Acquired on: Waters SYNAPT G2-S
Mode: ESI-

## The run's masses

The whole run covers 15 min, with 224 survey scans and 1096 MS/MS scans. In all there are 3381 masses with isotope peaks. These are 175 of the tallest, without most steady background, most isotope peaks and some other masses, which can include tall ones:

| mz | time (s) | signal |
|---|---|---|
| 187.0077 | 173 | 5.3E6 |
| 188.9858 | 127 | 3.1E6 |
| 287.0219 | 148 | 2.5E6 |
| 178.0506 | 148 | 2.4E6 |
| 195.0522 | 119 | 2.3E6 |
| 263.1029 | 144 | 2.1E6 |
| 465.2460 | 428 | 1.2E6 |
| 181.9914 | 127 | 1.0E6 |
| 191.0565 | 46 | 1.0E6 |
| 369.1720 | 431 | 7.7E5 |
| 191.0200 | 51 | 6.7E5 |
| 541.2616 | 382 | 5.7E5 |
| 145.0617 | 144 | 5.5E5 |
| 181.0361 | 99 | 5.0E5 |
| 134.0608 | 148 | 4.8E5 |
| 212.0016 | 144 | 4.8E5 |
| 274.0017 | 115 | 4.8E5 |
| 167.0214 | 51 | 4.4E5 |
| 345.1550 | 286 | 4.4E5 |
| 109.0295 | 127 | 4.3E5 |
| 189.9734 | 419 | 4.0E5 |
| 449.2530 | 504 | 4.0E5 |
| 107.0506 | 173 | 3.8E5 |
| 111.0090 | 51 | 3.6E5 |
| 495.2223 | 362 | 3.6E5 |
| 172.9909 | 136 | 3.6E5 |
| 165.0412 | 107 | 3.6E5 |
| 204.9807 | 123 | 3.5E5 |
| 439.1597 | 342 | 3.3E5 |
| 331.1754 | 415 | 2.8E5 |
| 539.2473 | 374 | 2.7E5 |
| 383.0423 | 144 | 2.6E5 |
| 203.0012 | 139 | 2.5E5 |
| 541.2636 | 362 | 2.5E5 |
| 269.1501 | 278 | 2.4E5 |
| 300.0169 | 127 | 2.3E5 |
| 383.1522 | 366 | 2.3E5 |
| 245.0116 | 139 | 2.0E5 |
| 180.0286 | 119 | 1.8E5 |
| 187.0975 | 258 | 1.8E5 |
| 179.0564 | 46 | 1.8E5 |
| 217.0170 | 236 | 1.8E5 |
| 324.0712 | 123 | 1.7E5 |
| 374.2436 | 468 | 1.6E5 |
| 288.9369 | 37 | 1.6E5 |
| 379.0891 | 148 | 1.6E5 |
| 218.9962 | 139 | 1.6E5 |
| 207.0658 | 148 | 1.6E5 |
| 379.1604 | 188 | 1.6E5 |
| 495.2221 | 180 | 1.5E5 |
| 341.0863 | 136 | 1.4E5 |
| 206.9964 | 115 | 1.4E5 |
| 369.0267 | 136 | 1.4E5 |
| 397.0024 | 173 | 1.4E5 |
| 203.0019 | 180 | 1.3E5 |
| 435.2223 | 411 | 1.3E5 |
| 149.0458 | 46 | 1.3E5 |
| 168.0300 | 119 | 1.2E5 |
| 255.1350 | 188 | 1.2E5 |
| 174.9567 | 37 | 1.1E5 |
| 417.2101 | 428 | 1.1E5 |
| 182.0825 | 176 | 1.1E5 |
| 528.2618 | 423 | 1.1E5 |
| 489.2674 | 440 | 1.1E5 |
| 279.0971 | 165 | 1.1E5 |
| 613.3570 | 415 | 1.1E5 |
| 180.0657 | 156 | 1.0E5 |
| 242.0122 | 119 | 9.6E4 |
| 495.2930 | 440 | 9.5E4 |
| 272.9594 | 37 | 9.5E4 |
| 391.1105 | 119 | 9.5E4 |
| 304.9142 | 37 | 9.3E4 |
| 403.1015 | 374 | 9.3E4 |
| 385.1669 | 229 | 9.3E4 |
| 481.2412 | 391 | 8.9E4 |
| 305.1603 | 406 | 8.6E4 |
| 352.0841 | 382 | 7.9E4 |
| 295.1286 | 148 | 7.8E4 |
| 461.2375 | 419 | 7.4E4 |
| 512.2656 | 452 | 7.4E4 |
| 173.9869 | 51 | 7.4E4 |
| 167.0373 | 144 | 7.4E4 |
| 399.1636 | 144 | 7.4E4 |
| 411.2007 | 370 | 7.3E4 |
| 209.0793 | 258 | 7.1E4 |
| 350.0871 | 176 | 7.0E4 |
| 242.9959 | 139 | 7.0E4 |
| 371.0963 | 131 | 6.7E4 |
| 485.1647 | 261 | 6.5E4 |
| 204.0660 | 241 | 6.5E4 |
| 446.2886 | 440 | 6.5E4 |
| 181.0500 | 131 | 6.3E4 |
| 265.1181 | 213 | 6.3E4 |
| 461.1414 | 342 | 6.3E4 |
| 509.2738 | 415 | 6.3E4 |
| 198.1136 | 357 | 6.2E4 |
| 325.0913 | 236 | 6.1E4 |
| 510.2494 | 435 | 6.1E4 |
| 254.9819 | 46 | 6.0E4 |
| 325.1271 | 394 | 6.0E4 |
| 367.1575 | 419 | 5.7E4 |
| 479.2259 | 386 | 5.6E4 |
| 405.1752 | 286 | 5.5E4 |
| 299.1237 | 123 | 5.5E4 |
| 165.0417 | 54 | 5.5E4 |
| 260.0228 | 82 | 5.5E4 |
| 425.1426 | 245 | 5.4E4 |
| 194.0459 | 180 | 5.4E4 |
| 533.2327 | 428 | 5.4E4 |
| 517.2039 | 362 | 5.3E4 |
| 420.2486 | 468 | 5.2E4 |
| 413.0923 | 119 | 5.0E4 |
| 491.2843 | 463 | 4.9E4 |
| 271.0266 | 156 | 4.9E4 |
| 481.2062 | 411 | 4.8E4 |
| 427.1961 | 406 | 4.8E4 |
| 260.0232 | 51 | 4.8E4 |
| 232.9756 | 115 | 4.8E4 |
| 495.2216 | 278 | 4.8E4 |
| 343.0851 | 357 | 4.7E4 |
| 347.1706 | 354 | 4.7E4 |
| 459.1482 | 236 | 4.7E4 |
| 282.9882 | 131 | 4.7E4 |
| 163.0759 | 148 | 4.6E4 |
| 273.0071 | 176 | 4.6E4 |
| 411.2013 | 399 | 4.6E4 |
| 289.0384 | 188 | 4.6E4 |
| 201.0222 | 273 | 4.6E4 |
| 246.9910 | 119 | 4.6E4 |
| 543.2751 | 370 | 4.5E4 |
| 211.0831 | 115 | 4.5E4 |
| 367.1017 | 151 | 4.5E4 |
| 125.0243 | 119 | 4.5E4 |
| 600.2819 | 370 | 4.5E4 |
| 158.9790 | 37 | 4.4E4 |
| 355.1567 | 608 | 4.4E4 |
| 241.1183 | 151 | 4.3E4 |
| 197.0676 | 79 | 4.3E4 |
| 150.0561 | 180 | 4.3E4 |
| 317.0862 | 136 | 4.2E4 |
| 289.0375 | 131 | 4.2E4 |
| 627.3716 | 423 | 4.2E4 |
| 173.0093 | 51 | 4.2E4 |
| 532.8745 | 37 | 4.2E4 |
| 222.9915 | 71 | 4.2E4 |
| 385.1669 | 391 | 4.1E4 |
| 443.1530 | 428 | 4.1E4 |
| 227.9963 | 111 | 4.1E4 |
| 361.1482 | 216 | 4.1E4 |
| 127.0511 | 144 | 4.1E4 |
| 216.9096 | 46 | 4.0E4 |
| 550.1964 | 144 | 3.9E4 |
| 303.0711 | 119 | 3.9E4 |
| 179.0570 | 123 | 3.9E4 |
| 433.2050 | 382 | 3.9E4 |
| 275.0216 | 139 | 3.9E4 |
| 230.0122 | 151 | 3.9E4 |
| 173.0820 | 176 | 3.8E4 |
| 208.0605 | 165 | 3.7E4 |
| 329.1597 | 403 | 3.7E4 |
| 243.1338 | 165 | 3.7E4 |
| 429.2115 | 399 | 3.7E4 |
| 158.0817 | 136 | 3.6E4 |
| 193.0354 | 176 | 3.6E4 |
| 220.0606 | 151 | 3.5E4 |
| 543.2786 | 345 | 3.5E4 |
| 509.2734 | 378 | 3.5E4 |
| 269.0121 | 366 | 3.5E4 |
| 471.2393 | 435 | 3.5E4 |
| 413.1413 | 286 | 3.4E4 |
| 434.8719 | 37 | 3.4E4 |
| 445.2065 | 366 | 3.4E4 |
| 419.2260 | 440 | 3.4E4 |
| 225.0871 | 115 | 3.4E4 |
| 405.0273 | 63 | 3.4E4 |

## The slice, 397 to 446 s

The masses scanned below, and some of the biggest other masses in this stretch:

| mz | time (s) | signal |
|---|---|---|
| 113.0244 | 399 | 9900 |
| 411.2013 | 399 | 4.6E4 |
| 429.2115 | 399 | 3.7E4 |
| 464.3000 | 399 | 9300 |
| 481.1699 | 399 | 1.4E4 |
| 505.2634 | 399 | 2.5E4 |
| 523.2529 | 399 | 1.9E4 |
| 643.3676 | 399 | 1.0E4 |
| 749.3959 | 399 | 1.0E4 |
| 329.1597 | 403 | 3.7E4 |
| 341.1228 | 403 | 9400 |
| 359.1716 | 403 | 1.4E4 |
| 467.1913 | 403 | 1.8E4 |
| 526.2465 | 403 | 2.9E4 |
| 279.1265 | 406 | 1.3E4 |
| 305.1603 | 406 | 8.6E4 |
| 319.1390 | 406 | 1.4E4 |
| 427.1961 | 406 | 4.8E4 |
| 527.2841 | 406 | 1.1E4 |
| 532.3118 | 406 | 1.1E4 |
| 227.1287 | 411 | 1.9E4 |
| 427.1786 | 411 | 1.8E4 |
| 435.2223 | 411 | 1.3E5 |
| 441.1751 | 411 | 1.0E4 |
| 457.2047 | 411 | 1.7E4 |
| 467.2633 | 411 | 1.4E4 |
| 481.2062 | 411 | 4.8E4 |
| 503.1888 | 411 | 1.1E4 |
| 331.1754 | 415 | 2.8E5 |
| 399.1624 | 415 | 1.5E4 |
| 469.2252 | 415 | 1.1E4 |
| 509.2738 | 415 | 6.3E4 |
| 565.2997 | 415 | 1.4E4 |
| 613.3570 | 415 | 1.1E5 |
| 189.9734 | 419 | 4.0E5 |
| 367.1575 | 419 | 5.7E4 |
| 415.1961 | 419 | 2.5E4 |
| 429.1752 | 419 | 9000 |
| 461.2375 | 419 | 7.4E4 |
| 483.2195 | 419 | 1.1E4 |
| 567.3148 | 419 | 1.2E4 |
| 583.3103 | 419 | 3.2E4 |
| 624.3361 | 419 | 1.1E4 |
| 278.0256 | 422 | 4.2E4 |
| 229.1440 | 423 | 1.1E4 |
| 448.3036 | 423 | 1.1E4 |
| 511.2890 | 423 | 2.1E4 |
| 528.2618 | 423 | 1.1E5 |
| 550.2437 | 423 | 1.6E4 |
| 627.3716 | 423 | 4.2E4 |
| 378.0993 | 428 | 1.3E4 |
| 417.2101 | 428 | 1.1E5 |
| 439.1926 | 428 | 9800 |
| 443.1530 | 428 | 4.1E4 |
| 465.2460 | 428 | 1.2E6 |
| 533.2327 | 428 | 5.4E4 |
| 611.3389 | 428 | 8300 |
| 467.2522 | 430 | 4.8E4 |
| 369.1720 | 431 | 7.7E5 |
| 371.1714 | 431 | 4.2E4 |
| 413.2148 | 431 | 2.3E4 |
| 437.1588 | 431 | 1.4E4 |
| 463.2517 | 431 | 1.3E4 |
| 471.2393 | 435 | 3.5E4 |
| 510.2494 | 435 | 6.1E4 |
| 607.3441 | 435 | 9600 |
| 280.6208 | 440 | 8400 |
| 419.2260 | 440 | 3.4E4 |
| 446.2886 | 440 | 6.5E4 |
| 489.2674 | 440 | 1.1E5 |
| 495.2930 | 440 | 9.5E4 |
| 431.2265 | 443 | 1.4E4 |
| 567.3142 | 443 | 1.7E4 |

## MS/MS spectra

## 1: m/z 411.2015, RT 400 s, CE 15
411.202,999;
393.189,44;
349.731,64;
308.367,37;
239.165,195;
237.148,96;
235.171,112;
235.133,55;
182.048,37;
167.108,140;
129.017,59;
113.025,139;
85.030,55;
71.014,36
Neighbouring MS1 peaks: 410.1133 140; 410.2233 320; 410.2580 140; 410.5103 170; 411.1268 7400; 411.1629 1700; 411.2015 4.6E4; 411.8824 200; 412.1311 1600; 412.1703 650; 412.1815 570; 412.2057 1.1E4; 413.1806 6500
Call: Best ion formula, uncertain: C21H31O8-.
Peaks:
- m/z 71.014 C3H3O2-
- m/z 85.030 C4H5O2-
- m/z 113.025 C5H5O3-
- m/z 167.108 C10H15O2-
- m/z 235.133 C14H19O3- loss of C7H12O5
- m/z 235.171 C15H23O2- loss of C6H8O6
- m/z 237.148 C14H21O3- loss of C7H10O5
- m/z 239.165 C14H23O3- loss of C7H8O5
- m/z 393.189 C21H29O7- loss of H2O
- m/z 411.202 C21H31O8- (precursor)

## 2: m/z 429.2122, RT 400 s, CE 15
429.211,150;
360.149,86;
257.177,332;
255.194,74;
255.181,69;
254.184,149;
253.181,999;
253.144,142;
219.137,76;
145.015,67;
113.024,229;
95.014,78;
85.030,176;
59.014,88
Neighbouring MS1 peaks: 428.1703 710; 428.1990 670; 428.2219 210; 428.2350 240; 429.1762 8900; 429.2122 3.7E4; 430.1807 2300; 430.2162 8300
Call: Ion C21H33O9-, likely [M-H]- of C21H34O9; structure open.
Peaks:
- m/z 59.014 C2H3O2-
- m/z 85.030 C4H5O2-
- m/z 95.014 C5H3O2-
- m/z 113.024 C5H5O3-
- m/z 145.015 C5H5O5-
- m/z 253.144 C14H21O4- loss of C7H12O5
- m/z 253.181 C15H25O3- loss of C6H8O6
- m/z 257.177 C14H25O4- loss of C7H8O5
- m/z 429.211 C21H33O9- (precursor)

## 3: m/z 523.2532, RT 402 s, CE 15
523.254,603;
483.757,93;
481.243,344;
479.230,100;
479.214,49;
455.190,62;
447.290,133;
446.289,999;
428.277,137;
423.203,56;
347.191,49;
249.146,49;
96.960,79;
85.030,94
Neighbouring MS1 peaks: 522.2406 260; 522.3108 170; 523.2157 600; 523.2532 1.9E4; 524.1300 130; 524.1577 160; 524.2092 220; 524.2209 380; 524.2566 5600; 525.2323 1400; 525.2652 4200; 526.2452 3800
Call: Losses from the precursor: C2H2O to 481.243.

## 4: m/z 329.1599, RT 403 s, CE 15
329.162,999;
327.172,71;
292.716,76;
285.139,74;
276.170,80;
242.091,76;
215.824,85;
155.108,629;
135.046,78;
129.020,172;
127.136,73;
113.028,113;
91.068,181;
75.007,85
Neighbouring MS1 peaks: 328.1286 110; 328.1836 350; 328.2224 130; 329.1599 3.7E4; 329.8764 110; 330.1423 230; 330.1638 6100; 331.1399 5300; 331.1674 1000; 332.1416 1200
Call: Best ion formula, uncertain: C16H25O7-.

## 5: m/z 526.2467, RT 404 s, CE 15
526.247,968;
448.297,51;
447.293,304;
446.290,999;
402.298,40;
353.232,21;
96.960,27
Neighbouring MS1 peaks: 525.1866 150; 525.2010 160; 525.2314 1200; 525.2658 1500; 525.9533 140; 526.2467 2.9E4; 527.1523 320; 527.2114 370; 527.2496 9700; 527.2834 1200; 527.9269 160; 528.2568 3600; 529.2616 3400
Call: Best ion formula, uncertain: C26H40NO8S-.
Peaks:
- m/z 446.290 C26H40NO5- loss of SO3
- m/z 526.247 C26H40NO8S- (precursor)

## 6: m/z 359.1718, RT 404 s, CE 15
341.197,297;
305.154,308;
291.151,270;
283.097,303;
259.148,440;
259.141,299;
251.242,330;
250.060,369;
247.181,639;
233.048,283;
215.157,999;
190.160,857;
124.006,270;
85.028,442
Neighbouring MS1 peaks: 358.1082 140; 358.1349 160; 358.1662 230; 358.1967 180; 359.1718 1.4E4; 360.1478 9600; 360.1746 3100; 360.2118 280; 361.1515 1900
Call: Candidate ion formulas, none certain: C18H23N4O4-, score 0.30.

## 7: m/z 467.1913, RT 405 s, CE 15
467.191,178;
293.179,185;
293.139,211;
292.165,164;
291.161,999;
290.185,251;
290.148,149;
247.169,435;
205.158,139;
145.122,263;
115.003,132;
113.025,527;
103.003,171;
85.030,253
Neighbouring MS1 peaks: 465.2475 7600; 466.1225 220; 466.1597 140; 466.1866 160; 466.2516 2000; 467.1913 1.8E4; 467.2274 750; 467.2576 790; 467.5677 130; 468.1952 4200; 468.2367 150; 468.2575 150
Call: Best ion formula, uncertain: C23H31O10-.
Peaks:
- m/z 85.030 C4H5O2-
- m/z 103.003 C3H3O4-
- m/z 113.025 C5H5O3-
- m/z 115.003 C4H3O4-
- m/z 145.122 C8H17O2-
- m/z 247.169 C16H23O2-
- m/z 291.161 C17H23O4- loss of C6H8O6
- m/z 293.139 C16H21O5- loss of C7H10O5
- m/z 467.191 C23H31O10- (precursor)

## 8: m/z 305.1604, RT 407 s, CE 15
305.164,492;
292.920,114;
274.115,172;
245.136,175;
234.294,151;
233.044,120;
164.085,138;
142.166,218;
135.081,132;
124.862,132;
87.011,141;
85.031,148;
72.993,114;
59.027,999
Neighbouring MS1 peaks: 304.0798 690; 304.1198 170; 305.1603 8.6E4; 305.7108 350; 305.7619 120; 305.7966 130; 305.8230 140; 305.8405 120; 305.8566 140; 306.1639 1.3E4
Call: Best ion formula, uncertain: C14H25O7-. A better scan would help confirm this. Much of the strong signal is not assigned to this ion.

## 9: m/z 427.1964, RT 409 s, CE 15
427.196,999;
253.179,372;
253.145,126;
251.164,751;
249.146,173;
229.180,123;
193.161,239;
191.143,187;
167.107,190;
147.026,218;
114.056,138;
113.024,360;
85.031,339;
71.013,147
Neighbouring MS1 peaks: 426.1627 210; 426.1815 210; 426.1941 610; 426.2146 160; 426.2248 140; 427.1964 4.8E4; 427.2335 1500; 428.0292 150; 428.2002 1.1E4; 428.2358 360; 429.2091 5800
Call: Best ion formula, uncertain: C21H31O9-.
Peaks:
- m/z 71.013 C3H3O2-
- m/z 113.024 C5H5O3-
- m/z 167.107 C10H15O2-
- m/z 191.143 C13H19O-
- m/z 193.161 C13H21O-
- m/z 229.180 C13H25O3- loss of C8H6O6
- m/z 251.164 C15H23O3- loss of C6H8O6
- m/z 253.145 C14H21O4- loss of C7H10O5
- m/z 427.196 C21H31O9- (precursor)

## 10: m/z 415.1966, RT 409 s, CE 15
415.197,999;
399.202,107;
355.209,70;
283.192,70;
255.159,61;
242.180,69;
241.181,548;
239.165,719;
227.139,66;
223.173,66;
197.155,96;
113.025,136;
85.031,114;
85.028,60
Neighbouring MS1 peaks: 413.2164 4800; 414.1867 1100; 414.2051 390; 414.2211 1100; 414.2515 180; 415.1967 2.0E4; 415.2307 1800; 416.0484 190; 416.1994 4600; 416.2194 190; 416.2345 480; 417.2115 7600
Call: Best ion formula, uncertain: C20H31O9-.
Peaks:
- m/z 113.025 C5H5O3-
- m/z 197.155 C12H21O2-
- m/z 239.165 C14H23O3- loss of C6H8O6
- m/z 241.181 C14H25O3- loss of C6H6O6
- m/z 255.159 C14H23O4- loss of C6H8O5
- m/z 283.192 C16H27O4- loss of C4H4O5
- m/z 415.197 C20H31O9- (precursor)

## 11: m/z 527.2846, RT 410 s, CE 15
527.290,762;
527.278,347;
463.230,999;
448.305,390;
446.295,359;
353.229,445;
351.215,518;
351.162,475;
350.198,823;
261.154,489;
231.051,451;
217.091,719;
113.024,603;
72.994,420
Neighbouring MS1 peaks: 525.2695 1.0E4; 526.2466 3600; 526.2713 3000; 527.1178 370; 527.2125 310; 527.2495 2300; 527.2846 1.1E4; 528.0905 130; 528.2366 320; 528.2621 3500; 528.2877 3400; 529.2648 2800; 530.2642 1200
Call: Unknown.

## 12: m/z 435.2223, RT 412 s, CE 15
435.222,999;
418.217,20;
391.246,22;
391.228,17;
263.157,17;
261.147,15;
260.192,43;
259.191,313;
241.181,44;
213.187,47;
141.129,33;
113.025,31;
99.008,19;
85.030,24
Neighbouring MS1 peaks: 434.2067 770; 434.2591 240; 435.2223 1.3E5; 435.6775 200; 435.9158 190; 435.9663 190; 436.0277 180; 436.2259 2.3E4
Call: Losses from the precursor: C6H8O6 to 259.191.

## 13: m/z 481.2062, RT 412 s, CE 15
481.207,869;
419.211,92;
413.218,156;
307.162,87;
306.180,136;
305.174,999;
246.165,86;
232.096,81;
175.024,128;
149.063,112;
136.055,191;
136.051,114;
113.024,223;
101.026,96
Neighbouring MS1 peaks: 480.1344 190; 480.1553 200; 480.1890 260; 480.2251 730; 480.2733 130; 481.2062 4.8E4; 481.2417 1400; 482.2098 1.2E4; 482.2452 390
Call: Best ion formula, uncertain: C24H33O10-.
Peaks:
- m/z 113.024 C5H5O3-
- m/z 175.024 C6H7O6-
- m/z 305.174 C18H25O4- loss of C6H8O6
- m/z 419.211 C23H31O7- loss of CH2O3
- m/z 481.207 C24H33O10- (precursor)

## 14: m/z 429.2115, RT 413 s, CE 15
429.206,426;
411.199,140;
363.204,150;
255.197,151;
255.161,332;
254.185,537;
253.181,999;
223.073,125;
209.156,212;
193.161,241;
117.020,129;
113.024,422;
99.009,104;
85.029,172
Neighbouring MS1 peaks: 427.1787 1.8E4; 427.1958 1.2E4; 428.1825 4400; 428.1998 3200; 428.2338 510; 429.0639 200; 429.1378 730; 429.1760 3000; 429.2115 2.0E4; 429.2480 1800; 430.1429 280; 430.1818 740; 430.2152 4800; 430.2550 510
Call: Best ion formula, uncertain: C21H33O9-.
Peaks:
- m/z 85.029 C4H5O2-
- m/z 99.009 C4H3O3-
- m/z 113.024 C5H5O3-
- m/z 117.020 C4H5O4-
- m/z 193.161 C13H21O-
- m/z 209.156 C13H21O2-
- m/z 253.181 C15H25O3- loss of C6H8O6
- m/z 255.161 C14H23O4- loss of C7H10O5
- m/z 255.197 C15H27O3- loss of C6H6O6
- m/z 363.204 C17H31O8- loss of C4H2O

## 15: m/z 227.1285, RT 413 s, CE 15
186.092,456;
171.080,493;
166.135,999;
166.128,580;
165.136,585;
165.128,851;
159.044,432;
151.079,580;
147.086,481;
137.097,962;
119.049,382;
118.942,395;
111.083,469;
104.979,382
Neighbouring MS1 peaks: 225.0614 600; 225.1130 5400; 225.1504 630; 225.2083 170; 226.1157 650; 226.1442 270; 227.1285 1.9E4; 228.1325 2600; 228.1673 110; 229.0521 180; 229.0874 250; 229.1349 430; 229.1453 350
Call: Best ion formula, uncertain: C12H19O4-. Much of the strong signal is not assigned to this ion.

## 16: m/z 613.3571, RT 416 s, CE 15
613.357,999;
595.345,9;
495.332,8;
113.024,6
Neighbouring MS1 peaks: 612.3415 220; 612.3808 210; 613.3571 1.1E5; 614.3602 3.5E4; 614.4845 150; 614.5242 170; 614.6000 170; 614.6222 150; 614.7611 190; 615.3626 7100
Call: Best ion formula, uncertain: C32H53O11-.
Peaks:
- m/z 113.024 C5H5O3-
- m/z 495.332 C28H47O7- loss of C4H6O4
- m/z 595.345 C32H51O10- loss of H2O
- m/z 613.357 C32H53O11- (precursor)

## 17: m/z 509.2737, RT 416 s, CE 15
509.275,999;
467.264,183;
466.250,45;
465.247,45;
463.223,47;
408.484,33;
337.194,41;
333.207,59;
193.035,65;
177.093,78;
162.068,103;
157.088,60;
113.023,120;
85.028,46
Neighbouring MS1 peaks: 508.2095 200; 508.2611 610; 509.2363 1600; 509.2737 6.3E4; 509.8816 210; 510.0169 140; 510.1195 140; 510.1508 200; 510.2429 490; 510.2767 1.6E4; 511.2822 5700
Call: Losses from the precursor: C2H2O to 467.264.

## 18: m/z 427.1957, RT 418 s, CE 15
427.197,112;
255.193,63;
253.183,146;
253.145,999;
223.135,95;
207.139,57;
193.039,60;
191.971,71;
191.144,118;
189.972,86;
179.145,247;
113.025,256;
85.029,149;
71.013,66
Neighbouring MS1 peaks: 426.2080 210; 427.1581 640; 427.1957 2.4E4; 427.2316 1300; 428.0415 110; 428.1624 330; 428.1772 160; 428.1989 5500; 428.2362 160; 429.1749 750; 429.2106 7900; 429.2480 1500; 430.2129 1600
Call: Best ion formula, uncertain: C21H31O9-.
Peaks:
- m/z 71.013 C3H3O2-
- m/z 85.029 C4H5O2-
- m/z 113.025 C5H5O3-
- m/z 179.145 C12H19O-
- m/z 191.144 C13H19O-
- m/z 207.139 C13H19O2-
- m/z 223.135 C13H19O3-
- m/z 253.145 C14H21O4- loss of C7H10O5
- m/z 253.183 C15H25O3- loss of C6H6O6
- m/z 427.197 C21H31O9- (precursor)

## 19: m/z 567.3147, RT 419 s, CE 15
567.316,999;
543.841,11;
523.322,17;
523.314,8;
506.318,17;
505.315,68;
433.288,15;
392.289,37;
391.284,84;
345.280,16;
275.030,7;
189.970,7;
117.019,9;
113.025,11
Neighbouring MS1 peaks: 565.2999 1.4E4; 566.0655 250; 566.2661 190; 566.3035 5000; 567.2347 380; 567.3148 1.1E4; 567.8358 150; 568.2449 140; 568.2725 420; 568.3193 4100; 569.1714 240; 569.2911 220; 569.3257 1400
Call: [M-H]- of C30H48O10; a weak lead is deoxycholic acid 3-glucuronide, CC(CCC(=O)O)C1CCC2C3CCC4CC(OC5OC(C(=O)O)C(O)C(O)C5O)CCC4(C)C3CC(O)C12C or something close to it.
Peaks:
- m/z 113.025 C5H5O3-
- m/z 117.019 C4H5O4-
- m/z 345.280 C23H37O2-
- m/z 391.284 C24H39O4- loss of C6H8O6
- m/z 505.315 C29H45O7- loss of CH2O3
- m/z 567.316 C30H47O10- (precursor)
Chance of each structure for C30H48O10 [M-H]-:
- deoxycholic acid 3-glucuronide, CC(CCC(=O)O)C1CCC2C3CCC4CC(OC5OC(C(=O)O)C(O)C(O)C5O)CCC4(C)C3CC(O)C12C, p=48%
- hyodeoxycholate 6-O-(beta-glucuronate), CC(CCC(=O)O)C1CCC2C3CC(OC4OC(C(=O)O)C(O)C(O)C4O)C4CC(O)CCC4(C)C3CCC12C, p=6%
- not listed, p=46%

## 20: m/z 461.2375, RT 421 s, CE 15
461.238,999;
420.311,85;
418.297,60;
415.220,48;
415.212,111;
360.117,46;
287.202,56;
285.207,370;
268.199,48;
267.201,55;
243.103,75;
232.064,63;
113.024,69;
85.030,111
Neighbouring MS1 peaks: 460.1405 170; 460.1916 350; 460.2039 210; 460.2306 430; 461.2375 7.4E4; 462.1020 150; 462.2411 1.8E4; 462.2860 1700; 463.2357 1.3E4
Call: Best ion formula, uncertain: C22H37O10-.
Peaks:
- m/z 85.030 C4H5O2-
- m/z 113.024 C5H5O3-
- m/z 243.103 C15H15O3-
- m/z 285.207 C16H29O4- loss of C6H8O6
- m/z 287.202 C19H27O2-
- m/z 461.238 C22H37O10- (precursor)

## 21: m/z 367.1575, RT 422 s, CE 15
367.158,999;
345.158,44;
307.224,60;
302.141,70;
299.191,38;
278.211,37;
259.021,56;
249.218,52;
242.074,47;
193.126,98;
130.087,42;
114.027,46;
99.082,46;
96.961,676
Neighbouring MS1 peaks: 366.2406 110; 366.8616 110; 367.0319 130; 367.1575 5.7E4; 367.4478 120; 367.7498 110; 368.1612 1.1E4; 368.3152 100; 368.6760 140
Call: Best ion formula, uncertain: C19H27O5S-.
Peaks:
- m/z 96.961 HO4S-
- m/z 99.082 C6H11O-
- m/z 193.126 C9H21O2S- loss of C10H6O3
- m/z 367.158 C19H27O5S- (precursor)
Chance of each structure for C19H28O5S [M-H]-:
- dehydroepiandrosterone sulfate, CC12CCC3C(CC=C4CC(OS(=O)(=O)O)CCC43C)C1CCC2=O, p=25%
- testosterone sulfate, CC12CCC(=O)C=C1CCC1C2CCC2(C)C(OS(=O)(=O)O)CCC12, p=6%
- not listed, p=69%

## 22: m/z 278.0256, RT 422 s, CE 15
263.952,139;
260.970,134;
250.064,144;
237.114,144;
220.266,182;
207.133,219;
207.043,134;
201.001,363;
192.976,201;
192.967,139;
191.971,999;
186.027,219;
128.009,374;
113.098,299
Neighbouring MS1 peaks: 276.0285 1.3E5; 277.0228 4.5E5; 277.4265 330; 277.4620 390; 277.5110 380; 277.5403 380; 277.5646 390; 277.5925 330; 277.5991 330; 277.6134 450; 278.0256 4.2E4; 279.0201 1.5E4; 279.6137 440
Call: Likely inorganic or metal-containing ion. A better scan would help confirm this.

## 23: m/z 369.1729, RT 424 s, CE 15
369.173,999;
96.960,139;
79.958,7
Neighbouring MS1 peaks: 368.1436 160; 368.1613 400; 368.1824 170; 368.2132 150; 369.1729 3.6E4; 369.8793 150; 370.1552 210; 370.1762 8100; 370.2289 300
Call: Ion C19H29O5S-, likely [M-H]- of C19H30O5S; structure open. Class: Steroids and steroid derivatives.
Peaks:
- m/z 96.960 HO4S-
- m/z 369.173 C19H29O5S- (precursor)

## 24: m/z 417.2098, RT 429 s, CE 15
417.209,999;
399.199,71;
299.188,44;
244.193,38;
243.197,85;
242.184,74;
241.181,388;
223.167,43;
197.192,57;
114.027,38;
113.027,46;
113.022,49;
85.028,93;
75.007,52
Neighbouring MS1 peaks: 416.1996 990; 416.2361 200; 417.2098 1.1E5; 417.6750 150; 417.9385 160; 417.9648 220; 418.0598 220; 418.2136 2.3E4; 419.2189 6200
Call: Best ion formula, uncertain: C20H33O9-. A better scan would help confirm this.
Peaks:
- m/z 197.192 C13H25O-
- m/z 241.181 C14H25O3- loss of C6H8O6
- m/z 243.197 C14H27O3- loss of C6H6O6
- m/z 299.188 C16H27O5- loss of C4H6O4
- m/z 417.209 C20H33O9- (precursor)

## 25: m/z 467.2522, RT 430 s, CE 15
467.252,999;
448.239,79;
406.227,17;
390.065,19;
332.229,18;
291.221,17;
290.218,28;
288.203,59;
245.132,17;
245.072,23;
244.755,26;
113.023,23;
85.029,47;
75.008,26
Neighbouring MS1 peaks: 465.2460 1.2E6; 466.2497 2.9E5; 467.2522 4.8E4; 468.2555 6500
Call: Losses from the precursor: C6H8O6 to 291.221.

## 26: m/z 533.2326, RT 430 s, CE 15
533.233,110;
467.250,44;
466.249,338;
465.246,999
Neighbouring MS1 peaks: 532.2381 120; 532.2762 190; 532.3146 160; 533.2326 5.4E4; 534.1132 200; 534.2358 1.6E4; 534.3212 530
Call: [M-H+HCOONa]- of C25H38O8; a weak lead is Androsterone glucuronide, CC12CCC3C(CCC4CC(OC5OC(C(=O)O)C(O)C(O)C5O)CCC43C)C1CCC2=O or something close to it. Class: Steroids and steroid derivatives. Another ion of the same compound would help confirm this.

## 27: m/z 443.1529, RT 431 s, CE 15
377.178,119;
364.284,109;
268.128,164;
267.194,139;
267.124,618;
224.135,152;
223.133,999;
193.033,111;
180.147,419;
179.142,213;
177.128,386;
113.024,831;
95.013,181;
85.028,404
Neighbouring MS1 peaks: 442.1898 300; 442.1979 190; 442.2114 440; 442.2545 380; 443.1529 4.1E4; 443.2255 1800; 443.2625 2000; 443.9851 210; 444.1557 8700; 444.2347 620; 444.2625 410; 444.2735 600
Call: Best ion formula, uncertain: C20H27O11-. A better scan would help confirm this.
Peaks:
- m/z 95.013 C5H3O2-
- m/z 113.024 C5H5O3-
- m/z 177.128 C12H17O-
- m/z 223.133 C13H19O3-
- m/z 267.124 C14H19O5- loss of C6H8O6

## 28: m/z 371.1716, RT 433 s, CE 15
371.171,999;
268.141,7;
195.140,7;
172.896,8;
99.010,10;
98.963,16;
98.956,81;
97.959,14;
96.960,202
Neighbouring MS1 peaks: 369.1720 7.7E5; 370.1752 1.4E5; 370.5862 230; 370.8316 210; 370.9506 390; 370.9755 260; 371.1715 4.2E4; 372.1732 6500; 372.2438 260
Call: [M-H]- of C19H30O5S; best candidate, uncertain: epiandrosterone sulfate, CC12CCC3C(CCC4CC(OS(=O)(=O)O)CCC43C)C1CCC2=O. Class: Steroids and steroid derivatives. What was isolated is the M+2 isotope of that ion.

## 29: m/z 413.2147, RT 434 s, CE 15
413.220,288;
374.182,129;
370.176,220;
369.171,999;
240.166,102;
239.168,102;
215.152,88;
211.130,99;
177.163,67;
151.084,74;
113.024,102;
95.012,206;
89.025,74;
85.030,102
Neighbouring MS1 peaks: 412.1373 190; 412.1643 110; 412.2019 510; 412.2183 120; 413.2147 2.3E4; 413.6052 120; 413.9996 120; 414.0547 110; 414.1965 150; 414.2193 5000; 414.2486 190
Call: Best ion formula, uncertain: C21H33O8-. A better scan would help confirm this. Much of the strong signal is not assigned to this ion.

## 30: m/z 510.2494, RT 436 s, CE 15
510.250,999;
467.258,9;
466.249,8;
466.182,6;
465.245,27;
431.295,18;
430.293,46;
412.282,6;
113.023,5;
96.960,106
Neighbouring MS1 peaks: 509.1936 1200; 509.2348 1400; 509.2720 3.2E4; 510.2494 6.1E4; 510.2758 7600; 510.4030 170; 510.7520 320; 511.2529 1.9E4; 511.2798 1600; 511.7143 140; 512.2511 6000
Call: [M-H]- of C26H41NO7S; best candidate, uncertain: CC(CCC(=O)NCC(=O)O)C1CCC2C3CC=C4CC(OS(=O)(=O)O)CCC4(C)C3CCC12C. Class: Steroids and steroid derivatives.
Peaks:
- m/z 96.960 HO4S-
- m/z 113.023 C5H5O3-
- m/z 430.293 C26H40NO4- loss of SO3
- m/z 510.250 C26H40NO7S- (precursor)
Chance of each structure for C26H41NO7S [M-H]-:
- CC(CCC(=O)NCC(=O)O)C1CCC2C3CC=C4CC(OS(=O)(=O)O)CCC4(C)C3CCC12C, p=54%
- not listed, p=46%

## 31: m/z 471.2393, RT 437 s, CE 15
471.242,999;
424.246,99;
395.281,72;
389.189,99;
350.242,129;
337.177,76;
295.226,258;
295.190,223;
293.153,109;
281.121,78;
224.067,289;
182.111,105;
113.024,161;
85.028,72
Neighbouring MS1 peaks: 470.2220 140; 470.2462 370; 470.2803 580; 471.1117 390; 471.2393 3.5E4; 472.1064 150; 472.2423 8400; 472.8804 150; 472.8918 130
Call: Ion formula C24H39O7S-; adduct and structure open. Class: Steroids and steroid derivatives. A better scan would help confirm this.
Peaks:
- m/z 113.024 C5H5O3-
- m/z 281.121 C15H21O3S- loss of C9H18O4
- m/z 295.190 C17H27O4- loss of C7H12O3S
- m/z 295.226 C18H31O3- loss of C6H8O4S
- m/z 395.281 C23H39O5- loss of CO2S
- m/z 471.242 C24H39O7S- (precursor)

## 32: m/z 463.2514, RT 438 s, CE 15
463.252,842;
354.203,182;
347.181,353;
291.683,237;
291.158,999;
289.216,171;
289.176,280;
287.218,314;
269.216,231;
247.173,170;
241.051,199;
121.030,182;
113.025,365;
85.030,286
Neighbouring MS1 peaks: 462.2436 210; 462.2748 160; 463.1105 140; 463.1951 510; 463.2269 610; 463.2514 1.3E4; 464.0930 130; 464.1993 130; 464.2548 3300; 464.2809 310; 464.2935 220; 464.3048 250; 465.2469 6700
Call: Losses from the precursor: C6H8O6 to 287.218.

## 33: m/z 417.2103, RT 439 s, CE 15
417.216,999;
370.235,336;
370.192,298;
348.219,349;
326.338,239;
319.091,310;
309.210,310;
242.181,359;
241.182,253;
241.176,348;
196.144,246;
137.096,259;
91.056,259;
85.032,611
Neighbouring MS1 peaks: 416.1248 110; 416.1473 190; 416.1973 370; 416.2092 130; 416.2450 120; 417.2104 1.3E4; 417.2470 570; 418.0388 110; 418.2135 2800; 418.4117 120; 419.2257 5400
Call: Best ion formula, uncertain: C20H33O9-. A better scan would help confirm this. Much of the strong signal is not assigned to this ion.

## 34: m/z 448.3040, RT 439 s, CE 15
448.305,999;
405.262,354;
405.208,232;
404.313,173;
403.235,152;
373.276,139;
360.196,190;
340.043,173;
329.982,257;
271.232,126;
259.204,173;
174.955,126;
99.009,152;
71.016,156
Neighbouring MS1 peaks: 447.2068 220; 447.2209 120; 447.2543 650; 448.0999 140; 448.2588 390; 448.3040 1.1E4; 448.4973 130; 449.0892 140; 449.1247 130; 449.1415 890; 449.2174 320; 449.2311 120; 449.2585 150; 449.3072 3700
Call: Best ion formula, uncertain: C26H42NO5-. A better scan would help confirm this.

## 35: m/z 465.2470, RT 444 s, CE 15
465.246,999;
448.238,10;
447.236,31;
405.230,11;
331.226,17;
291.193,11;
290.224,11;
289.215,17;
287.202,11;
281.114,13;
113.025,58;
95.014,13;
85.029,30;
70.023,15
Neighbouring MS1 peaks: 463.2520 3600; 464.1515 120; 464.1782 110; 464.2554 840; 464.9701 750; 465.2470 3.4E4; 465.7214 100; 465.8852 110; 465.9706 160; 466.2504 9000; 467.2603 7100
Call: This mass peaks at the same time as that of scan 26, and together they fit one molecule, C25H38O8, as [M-H+HCOONa]- there and [M-H]- here. The ion is then C25H37O8-.
Peaks:
- m/z 85.029 C4H5O2-
- m/z 95.014 C5H3O2-
- m/z 113.025 C5H5O3-
- m/z 287.202 C19H27O2- loss of C6H10O6
- m/z 289.215 C19H29O2- loss of C6H8O6
- m/z 331.226 C21H31O3- loss of C4H6O5
- m/z 405.230 C23H33O6- loss of C2H4O2
- m/z 447.236 C25H35O7- loss of H2O
- m/z 465.246 C25H37O8- (precursor)

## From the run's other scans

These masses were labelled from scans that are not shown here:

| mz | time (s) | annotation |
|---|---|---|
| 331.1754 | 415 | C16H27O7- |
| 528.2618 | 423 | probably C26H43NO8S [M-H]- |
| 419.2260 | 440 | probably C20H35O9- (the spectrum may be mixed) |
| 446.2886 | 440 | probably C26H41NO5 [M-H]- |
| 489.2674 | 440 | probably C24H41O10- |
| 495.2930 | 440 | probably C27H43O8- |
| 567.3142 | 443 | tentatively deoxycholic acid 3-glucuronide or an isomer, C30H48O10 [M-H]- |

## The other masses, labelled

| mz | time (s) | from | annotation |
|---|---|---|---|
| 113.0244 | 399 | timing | probably an in-source fragment of the molecule that gives 467.1913 (tentatively C23H31O10-) |
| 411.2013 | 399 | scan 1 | tentatively C21H31O8- |
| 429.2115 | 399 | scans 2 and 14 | probably C21H34O9 [M-H]- |
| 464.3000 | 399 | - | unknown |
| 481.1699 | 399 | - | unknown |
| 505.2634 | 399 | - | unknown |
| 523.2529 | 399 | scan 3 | unknown |
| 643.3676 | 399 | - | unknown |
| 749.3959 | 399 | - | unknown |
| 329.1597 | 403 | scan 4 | tentatively C16H25O7- |
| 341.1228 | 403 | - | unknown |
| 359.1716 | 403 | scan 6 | unknown |
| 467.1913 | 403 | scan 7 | tentatively C23H31O10- |
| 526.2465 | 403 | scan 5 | tentatively C26H40NO8S- |
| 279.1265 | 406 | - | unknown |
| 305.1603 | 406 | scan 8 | tentatively C14H25O7- (the spectrum may be mixed) |
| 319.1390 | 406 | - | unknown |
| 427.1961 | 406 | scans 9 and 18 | tentatively C21H31O9- |
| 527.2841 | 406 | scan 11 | unknown |
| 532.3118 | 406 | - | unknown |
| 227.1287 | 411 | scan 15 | tentatively C12H19O4- (the spectrum may be mixed) |
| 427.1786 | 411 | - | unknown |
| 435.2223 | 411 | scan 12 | unknown |
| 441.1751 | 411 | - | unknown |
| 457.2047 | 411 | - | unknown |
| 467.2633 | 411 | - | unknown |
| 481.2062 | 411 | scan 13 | tentatively C24H33O10- |
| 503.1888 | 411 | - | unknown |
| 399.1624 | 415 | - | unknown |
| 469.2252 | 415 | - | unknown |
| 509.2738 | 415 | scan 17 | unknown |
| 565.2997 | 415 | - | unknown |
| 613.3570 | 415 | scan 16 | tentatively C32H53O11- |
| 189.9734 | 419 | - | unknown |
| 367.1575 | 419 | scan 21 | tentatively C19H27O5S- |
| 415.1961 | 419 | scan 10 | tentatively C20H31O9- |
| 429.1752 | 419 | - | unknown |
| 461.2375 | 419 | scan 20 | tentatively C22H37O10- |
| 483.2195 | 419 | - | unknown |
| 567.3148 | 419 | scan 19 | tentatively deoxycholic acid 3-glucuronide or an isomer, C30H48O10 [M-H]- |
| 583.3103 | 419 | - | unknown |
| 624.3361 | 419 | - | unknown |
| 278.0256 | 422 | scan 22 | probably an inorganic or metal-containing ion |
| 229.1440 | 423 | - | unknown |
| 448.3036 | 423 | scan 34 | tentatively C26H42NO5- |
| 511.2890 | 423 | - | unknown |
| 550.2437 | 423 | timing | probably [M+Na-2H]- of the molecule that gives 528.2618 (C26H43NO8S) |
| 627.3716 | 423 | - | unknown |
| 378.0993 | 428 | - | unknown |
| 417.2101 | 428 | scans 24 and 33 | tentatively C20H33O9- |
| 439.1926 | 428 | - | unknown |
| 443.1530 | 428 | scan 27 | tentatively C20H27O11- |
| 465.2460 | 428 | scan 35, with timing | probably [M-H]- of the molecule that gives 533.2327 (tentatively Androsterone glucuronide or an isomer) |
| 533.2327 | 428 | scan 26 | tentatively Androsterone glucuronide or an isomer, C25H38O8 [M-H+HCOONa]- |
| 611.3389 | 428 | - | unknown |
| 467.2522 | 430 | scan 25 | unknown |
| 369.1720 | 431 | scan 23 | probably C19H30O5S [M-H]- |
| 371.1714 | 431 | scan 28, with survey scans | probably an isotope peak of 369.1720 |
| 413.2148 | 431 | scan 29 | tentatively C21H33O8- (the spectrum may be mixed) |
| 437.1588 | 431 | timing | probably [M-H+HCOONa]- of the molecule that gives 369.1720 (C19H30O5S) |
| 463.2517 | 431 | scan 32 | unknown |
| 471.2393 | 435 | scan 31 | probably C24H39O7S- |
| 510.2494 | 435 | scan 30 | tentatively CC(CCC(=O)NCC(=O)O)C1CCC2C3CC=C4CC(OS(=O)(=O)O)CCC4(C)C3CCC12C, C26H41NO7S [M-H]- |
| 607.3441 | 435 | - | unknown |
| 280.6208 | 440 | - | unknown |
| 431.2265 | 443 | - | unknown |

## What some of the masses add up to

- At 423 s, 2 masses probably come from one molecule, C26H43NO8S: 528.2618 [M-H]- and 550.2437 [M+Na-2H]-.
- At 428 s, 2 masses probably come from one molecule, tentatively Androsterone glucuronide or an isomer (C25H38O8): 533.2327 [M-H+HCOONa]- and 465.2460 [M-H]-.
- At 431 s, 2 masses probably come from one molecule, C19H30O5S: 369.1720 [M-H]- and 437.1588 [M-H+HCOONa]-.